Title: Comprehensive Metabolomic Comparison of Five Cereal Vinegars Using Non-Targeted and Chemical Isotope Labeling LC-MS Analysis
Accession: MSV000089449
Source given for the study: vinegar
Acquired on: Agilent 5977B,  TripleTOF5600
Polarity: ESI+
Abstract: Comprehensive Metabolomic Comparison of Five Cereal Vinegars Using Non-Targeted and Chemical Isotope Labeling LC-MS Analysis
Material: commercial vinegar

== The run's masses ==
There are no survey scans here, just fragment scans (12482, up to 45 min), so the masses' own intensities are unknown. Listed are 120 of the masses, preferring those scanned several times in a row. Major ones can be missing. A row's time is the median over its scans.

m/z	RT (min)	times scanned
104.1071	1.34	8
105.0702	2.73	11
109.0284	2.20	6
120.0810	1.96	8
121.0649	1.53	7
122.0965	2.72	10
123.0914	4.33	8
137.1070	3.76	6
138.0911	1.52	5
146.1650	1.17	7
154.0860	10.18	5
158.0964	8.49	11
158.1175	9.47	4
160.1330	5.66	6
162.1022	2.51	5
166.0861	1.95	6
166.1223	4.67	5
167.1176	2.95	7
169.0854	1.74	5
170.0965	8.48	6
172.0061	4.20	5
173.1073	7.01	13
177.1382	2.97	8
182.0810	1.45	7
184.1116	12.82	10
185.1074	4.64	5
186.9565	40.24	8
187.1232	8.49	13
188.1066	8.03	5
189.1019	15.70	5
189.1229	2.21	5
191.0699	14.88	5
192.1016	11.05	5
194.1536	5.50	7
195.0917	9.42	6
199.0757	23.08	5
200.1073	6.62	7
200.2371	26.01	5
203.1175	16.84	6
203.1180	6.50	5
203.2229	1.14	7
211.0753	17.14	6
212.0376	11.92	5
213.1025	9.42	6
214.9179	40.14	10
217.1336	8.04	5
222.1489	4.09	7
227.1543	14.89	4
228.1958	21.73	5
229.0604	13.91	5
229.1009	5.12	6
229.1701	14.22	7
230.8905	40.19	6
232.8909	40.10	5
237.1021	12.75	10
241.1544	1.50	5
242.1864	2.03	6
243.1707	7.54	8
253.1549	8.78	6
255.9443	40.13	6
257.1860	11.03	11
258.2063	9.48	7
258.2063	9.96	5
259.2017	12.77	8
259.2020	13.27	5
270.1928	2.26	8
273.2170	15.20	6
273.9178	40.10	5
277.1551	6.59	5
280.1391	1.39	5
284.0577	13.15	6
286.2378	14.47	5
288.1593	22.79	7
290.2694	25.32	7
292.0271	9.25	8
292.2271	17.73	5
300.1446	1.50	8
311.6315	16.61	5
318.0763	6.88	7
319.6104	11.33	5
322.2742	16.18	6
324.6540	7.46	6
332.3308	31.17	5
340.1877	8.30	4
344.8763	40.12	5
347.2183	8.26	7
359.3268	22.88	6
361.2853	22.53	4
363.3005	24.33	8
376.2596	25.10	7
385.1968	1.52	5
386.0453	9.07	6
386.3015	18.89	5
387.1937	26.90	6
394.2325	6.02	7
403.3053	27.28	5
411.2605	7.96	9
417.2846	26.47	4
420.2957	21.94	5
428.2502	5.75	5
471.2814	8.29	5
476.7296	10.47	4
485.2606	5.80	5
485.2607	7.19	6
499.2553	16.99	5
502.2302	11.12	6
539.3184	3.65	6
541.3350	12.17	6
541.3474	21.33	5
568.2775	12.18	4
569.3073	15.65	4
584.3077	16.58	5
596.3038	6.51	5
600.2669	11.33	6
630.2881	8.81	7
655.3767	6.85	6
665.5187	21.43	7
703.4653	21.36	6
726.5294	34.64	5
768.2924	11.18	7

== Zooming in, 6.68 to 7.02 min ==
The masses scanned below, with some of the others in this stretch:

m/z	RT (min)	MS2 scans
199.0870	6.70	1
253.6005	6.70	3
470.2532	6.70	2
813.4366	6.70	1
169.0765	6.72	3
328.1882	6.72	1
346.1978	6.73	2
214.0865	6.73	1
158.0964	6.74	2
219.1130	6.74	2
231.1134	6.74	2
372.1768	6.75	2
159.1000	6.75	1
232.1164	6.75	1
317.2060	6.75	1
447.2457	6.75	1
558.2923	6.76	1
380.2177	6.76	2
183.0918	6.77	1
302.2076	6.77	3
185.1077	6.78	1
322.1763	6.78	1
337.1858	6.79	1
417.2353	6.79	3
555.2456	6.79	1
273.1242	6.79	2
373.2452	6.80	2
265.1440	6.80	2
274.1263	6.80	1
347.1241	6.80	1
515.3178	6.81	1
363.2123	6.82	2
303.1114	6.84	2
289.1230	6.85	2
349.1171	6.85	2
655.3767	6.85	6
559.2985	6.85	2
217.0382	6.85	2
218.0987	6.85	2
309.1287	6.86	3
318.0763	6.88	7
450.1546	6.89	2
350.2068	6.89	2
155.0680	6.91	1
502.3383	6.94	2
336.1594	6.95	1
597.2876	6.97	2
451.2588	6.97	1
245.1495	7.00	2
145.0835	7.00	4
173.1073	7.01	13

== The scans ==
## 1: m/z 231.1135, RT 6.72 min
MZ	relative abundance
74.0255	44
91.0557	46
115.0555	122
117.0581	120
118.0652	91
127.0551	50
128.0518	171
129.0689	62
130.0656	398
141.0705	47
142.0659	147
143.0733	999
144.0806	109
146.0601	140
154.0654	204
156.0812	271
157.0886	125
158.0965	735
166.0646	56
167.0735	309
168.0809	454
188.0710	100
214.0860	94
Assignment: C13H14N2O2, seen as [M+H]+. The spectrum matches Tetrahydroharman-3-carboxylic acid, CC1NC(C(=O)O)Cc2c1[nH]c1ccccc21 (MSI level 2). Isomers are not excluded. (Harmala alkaloids).
Assigned peaks: 168.0809 = C12H10N+ (loss of CH5NO2); 167.0735 = C12H9N+•; 158.0965 = C11H12N+ (loss of C2H3NO2); 157.0886 = C11H11N+•; 156.0812 = C11H10N+ (loss of C2H5NO2); 154.0654 = C11H8N+ (loss of C2H7NO2); 146.0601 = C9H8NO+ (loss of C4H7NO); 144.0806 = C10H10N+ (loss of C3H5NO2); 143.0733 = C10H9N+•; 142.0659 = C10H8N+ (loss of C3H7NO2); 141.0705 = C11H9+ (loss of C2H6N2O2); 130.0656 = C9H8N+ indolylmethyl (quinolinium); 127.0551 = C10H7+ (loss of C3H8N2O2); 118.0652 = C8H8N+ (loss of C5H7NO2); 117.0581 = C8H7N+•; 115.0555 = C9H7+ (loss of C4H8N2O2)

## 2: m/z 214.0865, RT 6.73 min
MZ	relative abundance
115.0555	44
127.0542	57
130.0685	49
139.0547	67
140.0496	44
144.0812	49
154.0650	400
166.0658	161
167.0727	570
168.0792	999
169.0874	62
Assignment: Appears at about the same time as scan 1, and the two masses fit one molecule, C13H14N2O2, as [M+H]+ there and [M+H-NH3]+ here. So this ion is probably C13H12NO2+.
Assigned peaks: 167.0727 = C12H9N+•; 166.0658 = C12H8N+ (loss of CH4O2); 154.0650 = C11H8N+ (loss of C2H4O2); 144.0812 = C10H10N+ (loss of C3H2O2); 140.0496 = C10H6N+ (loss of C3H6O2); 139.0547 = C11H7+ (loss of C2H5NO2); 127.0542 = C10H7+ (loss of C3H5NO2); 115.0555 = C9H7+ (loss of C4H5NO2)

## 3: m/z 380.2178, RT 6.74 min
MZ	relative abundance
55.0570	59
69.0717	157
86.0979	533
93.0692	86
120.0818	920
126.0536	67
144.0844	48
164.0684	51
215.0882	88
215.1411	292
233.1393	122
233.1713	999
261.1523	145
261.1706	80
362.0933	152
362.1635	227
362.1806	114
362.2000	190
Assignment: Best ion formula, uncertain: C19H30N3O5+.

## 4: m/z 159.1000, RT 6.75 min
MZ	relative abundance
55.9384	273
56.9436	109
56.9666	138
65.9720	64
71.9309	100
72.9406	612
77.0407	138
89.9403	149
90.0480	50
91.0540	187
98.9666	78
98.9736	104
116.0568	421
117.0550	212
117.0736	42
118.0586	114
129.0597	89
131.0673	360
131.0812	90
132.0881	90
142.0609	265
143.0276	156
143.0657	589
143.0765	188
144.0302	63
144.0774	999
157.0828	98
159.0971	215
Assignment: Best ion formula, uncertain: C11H12N+. The selected precursor is its M+1 isotope peak.

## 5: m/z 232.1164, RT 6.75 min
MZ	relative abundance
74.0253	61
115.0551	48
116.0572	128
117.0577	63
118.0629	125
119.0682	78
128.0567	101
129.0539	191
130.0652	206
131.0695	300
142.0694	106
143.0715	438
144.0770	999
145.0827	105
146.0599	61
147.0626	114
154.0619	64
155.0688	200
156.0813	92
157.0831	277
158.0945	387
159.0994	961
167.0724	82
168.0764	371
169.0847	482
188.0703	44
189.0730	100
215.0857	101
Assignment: Best ion formula, uncertain: C13H15N2O2+. The selected precursor is its M+1 isotope peak.

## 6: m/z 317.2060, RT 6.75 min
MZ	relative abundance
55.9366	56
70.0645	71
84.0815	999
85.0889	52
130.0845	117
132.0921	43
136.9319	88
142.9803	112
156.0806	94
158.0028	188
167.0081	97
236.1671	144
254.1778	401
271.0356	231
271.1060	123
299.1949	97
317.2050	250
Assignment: Small ions: 156.0806 C11H10N+, 84.0815 C5H10N+, 70.0645 C4H8N+. Formula: undetermined. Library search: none.

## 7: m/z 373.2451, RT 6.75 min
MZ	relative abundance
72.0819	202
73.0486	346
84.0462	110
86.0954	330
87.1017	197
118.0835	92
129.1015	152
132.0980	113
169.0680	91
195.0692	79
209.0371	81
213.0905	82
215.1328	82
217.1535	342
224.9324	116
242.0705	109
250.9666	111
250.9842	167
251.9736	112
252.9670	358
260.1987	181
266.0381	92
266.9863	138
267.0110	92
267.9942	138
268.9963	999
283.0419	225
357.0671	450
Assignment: Small ions: 72.0819 C4H10N+. Formula: undetermined. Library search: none.

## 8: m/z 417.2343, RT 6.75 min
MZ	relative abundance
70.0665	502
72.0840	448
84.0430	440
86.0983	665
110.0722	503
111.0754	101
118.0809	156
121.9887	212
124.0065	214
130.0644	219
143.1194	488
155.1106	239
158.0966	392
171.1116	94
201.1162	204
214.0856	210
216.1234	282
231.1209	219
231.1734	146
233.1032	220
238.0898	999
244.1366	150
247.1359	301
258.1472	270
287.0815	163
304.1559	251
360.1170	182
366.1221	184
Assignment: Small ions: 158.0966 C11H12N+, 143.1194 C7H15N2O+, 70.0665 C4H8N+. Formula: undetermined. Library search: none.

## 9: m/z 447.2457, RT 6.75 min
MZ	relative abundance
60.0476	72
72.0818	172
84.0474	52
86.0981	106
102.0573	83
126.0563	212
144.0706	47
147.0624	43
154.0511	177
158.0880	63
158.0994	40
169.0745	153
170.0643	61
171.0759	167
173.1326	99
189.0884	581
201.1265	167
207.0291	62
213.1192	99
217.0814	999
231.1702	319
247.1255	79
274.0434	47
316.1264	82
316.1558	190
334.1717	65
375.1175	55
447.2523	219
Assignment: Best ion formula, uncertain: C19H35N4O8+. The call may need more than this one scan. (p = 0.71).
Assigned peaks: 316.1558 = C18H22NO4+; 231.1702 = C11H23N2O3+; 217.0814 = C8H13N2O5+; 213.1192 = C5H17N4O5+; 207.0291 = C10H7O5+; 201.1265 = C12H15N3+•; 189.0884 = C7H13N2O4+; 173.1326 = C13H17+; 171.0759 = C7H11N2O3+; 169.0745 = C8H11NO3+•; 154.0511 = C7H8NO3+; 126.0563 = C6H8NO2+; 72.0818 = C4H10N+

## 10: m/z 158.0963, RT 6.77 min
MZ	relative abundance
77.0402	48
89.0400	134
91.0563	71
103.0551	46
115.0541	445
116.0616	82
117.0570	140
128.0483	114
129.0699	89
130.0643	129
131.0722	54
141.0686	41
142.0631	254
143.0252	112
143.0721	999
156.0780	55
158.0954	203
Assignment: Best ion formula, uncertain: C11H12N+. Possibly formed in the source.

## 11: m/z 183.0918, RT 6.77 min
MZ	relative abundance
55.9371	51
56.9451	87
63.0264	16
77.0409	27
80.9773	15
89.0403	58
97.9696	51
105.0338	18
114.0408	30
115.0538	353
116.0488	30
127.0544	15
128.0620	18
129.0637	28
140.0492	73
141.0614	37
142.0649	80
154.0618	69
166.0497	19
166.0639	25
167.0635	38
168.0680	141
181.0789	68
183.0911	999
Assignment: Tentatively Harman, Cc1nccc2c1[nH]c1ccccc12 (C12H10N2, [M+H]+). (p = 0.56).
Assigned peaks: 183.0911 = precursor; 168.0680 = C11H8N2+•; 142.0649 = C10H8N+ (loss of C2H3N); 140.0492 = C10H6N+ (loss of C2H5N); 127.0544 = C10H7+ (loss of C2H4N2); 116.0488 = C8H6N+ (loss of C4H5N); 115.0538 = C9H7+ (loss of C3H4N2)
Structure candidates for C12H10N2 [M+H]+, most likely first: Harman, Cc1nccc2c1[nH]c1ccccc12, p=56%; Marinoquinoline A, Cc1nc2ccccc2c2cc[nH]c12, p=8%; Cc1[nH]ccc2c3ccccc3nc1-2 (in silico), p=4%; something else, p=32%

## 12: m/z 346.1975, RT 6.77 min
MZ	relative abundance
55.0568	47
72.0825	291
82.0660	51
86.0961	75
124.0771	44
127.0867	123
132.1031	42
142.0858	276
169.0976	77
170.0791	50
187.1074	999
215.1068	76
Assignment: [M+H]+ of C15H27N3O6; a weak lead is Asp-Val-Leu, CC(C)CC(NC(=O)C(NC(=O)C(N)CC(=O)O)C(C)C)C(=O)O or something close to it. (p = 0.50). Likely class: Polypeptides.
Assigned peaks: 215.1068 = C14H15O2+; 187.1074 = C8H15N2O3+ (loss of C7H13NO3); 169.0976 = C8H13N2O2+ (loss of C7H15NO4); 142.0858 = C7H12NO2+; 132.1031 = C6H14NO2+; 127.0867 = C6H11N2O+; 124.0771 = C7H10NO+; 86.0961 = C5H12N+; 82.0660 = C5H8N+
Structure candidates for C15H27N3O6 [M+H]+, most likely first: Asp-Val-Leu, CC(C)CC(NC(=O)C(NC(=O)C(N)CC(=O)O)C(C)C)C(=O)O, p=9%; Asp-Val-Ile, CCC(C)C(NC(=O)C(NC(=O)C(N)CC(=O)O)C(C)C)C(=O)O, p=8%; something else, p=83%

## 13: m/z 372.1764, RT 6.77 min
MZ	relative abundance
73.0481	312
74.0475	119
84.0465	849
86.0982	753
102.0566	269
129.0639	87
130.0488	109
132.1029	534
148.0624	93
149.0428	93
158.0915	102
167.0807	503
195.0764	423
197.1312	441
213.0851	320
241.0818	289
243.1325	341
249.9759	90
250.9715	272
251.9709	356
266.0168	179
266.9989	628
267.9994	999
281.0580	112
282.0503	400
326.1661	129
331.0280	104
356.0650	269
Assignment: Small ions: 132.1029 C6H14NO2+. Formula: undetermined. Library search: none.

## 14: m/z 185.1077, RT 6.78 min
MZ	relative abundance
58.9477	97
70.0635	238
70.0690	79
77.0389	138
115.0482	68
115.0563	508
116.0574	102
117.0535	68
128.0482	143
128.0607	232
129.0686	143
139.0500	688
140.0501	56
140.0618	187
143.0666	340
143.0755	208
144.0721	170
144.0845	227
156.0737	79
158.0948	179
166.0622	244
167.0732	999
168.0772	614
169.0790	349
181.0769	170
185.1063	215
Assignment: Best ion formula, uncertain: C12H13N2+. This ion alone may not settle the call. Much of the strong signal is not assigned to this ion.

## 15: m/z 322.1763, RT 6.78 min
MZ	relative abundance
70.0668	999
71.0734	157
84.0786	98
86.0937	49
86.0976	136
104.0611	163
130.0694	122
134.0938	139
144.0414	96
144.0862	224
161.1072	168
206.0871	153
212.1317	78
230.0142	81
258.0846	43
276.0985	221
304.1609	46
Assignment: Best ion formula, uncertain: C16H24N3O4+. The call may need more than this one scan. Much of the strong signal is not assigned to this ion.

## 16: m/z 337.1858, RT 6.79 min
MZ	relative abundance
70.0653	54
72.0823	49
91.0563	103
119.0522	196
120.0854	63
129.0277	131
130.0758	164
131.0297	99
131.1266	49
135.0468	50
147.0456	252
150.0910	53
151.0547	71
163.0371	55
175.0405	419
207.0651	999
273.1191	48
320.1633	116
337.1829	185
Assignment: [M+H]+ of C16H24N4O4; probably Sinapoylagmatine, COc1cc(C=CC(=O)NCCCCN=C(N)N)cc(OC)c1O or a near isomer. (p = 0.87). Likely class: Cinnamic acids and derivatives.
Assigned peaks: 320.1633 = C16H22N3O4+ (loss of NH3); 207.0651 = C11H11O4+ (loss of C5H14N4); 175.0405 = C10H7O3+ (loss of C6H18N4O); 151.0547 = C12H7+; 150.0910 = C9H12NO+ (loss of C7H13N3O3); 147.0456 = C9H7O2+ (loss of C7H18N4O2); 70.0653 = C4H8N+
Structure candidates for C16H24N4O4 [M+H]+, most likely first: Sinapoylagmatine, COc1cc(C=CC(=O)NCCCCN=C(N)N)cc(OC)c1O, p=34%; something else, p=66%

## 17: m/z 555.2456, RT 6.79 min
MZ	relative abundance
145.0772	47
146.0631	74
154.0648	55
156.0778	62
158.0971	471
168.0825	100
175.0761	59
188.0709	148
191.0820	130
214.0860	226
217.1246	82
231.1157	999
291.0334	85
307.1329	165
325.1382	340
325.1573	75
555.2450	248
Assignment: Small ions: 168.0825 C12H10N+, 158.0971 C11H12N+. Formula: undetermined. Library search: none.

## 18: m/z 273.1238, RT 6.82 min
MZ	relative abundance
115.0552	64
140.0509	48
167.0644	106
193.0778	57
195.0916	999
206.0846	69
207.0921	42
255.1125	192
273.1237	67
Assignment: [M+H]+ of C15H16N2O3; a weak lead is 4-(9H-Pyrido[3,4-b]indol-1-yl)-1,2,4-butanetriol, OCC(O)CC(O)c1nccc2c1[nH]c1ccccc12 or something close to it. (p = 0.52). Likely class: Harmala alkaloids.
Assigned peaks: 273.1237 = precursor; 255.1125 = C15H15N2O2+ (loss of H2O); 207.0921 = C14H11N2+; 195.0916 = C13H11N2+ (loss of C2H6O3); 193.0778 = C13H9N2+; 140.0509 = C10H6N+ (loss of C5H11NO3); 115.0552 = C9H7+ (loss of C6H10N2O3)
Structure candidates for C15H16N2O3 [M+H]+, most likely first: 4-(9H-Pyrido[3,4-b]indol-1-yl)-1,2,4-butanetriol, OCC(O)CC(O)c1nccc2c1[nH]c1ccccc12, p=25%; OCC(O)C(O)Cc1nccc2c1[nH]c1ccccc12 (in silico), p=4%; something else, p=71%

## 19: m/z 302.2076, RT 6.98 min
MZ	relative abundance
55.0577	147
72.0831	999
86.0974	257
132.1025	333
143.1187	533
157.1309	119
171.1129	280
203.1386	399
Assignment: Likely formula C14H27N3O4 ([M+H]+, ion C14H28N3O4+). (p = 0.96).
Assigned peaks: 203.1386 = C9H19N2O3+ (loss of C5H9NO); 171.1129 = C8H15N2O2+ (loss of C6H13NO2); 143.1187 = C7H15N2O+ (loss of C7H13NO3); 132.1025 = C6H14NO2+ (loss of C8H14N2O2); 86.0974 = C5H12N+
Structure candidates for C14H27N3O4 [M+H]+, most likely first: Ala-Val-Ile, CCC(C)C(NC(=O)C(NC(=O)C(C)N)C(C)C)C(=O)O, p=17%; Ala-Val-Leu, CC(C)CC(NC(=O)C(NC(=O)C(C)N)C(C)C)C(=O)O, p=12%; something else, p=71%

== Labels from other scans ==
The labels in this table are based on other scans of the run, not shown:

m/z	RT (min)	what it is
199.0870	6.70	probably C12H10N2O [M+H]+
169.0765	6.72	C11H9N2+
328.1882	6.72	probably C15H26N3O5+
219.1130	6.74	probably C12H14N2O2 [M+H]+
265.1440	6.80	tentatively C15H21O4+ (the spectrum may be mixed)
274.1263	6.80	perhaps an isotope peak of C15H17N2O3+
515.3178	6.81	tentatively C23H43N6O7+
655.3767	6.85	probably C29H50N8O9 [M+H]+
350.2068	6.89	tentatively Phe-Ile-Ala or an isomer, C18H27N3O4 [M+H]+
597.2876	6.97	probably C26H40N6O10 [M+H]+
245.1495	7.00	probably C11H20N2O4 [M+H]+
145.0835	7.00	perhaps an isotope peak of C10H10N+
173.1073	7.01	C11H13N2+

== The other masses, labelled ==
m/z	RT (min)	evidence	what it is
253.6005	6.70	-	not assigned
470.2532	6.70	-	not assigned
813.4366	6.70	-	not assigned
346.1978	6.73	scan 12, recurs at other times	tentatively Asp-Val-Leu or an isomer, C15H27N3O6 [M+H]+ (perhaps background, or a peak's tail)
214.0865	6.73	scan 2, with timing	probably [M+H-NH3]+ of the molecule that gives 231.1134 (putatively Tetrahydroharman-3-carboxylic acid)
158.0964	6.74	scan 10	tentatively C11H12N+
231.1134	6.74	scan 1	putatively Tetrahydroharman-3-carboxylic acid, C13H14N2O2 [M+H]+
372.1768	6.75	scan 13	not assigned
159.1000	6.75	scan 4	perhaps an isotope peak of C11H12N+
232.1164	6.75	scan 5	perhaps an isotope peak of C13H15N2O2+
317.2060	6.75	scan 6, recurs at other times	not assigned (perhaps background, or a peak's tail)
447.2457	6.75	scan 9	tentatively C19H35N4O8+
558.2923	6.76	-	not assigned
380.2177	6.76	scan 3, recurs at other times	tentatively C19H30N3O5+ (perhaps background, or a peak's tail)
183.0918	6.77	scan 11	tentatively Harman, C12H10N2 [M+H]+
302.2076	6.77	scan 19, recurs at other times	probably C14H27N3O4 [M+H]+ (perhaps background, or a peak's tail)
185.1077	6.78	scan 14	tentatively C12H13N2+ (the spectrum may be mixed)
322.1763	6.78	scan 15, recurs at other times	tentatively C16H24N3O4+ (the spectrum may be mixed) (perhaps background, or a peak's tail)
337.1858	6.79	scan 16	likely Sinapoylagmatine or an isomer, C16H24N4O4 [M+H]+
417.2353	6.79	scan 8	not assigned
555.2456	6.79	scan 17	not assigned
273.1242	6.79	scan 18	tentatively 4-(9H-Pyrido[3,4-b]indol-1-yl)-1,2,4-butanetriol or an isomer, C15H16N2O3 [M+H]+
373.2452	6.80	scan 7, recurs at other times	not assigned (perhaps background, or a peak's tail)
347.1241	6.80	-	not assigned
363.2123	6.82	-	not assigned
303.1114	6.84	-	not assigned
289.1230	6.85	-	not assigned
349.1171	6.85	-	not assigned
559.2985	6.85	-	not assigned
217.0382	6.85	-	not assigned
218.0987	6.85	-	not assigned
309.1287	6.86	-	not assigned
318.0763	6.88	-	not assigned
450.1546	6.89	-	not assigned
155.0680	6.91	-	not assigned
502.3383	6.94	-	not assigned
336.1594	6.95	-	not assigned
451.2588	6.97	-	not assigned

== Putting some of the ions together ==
- At 6.74 min, 2 masses probably come from one molecule, putatively Tetrahydroharman-3-carboxylic acid (C13H14N2O2): 231.1134 [M+H]+ and 214.0865 [M+H-NH3]+.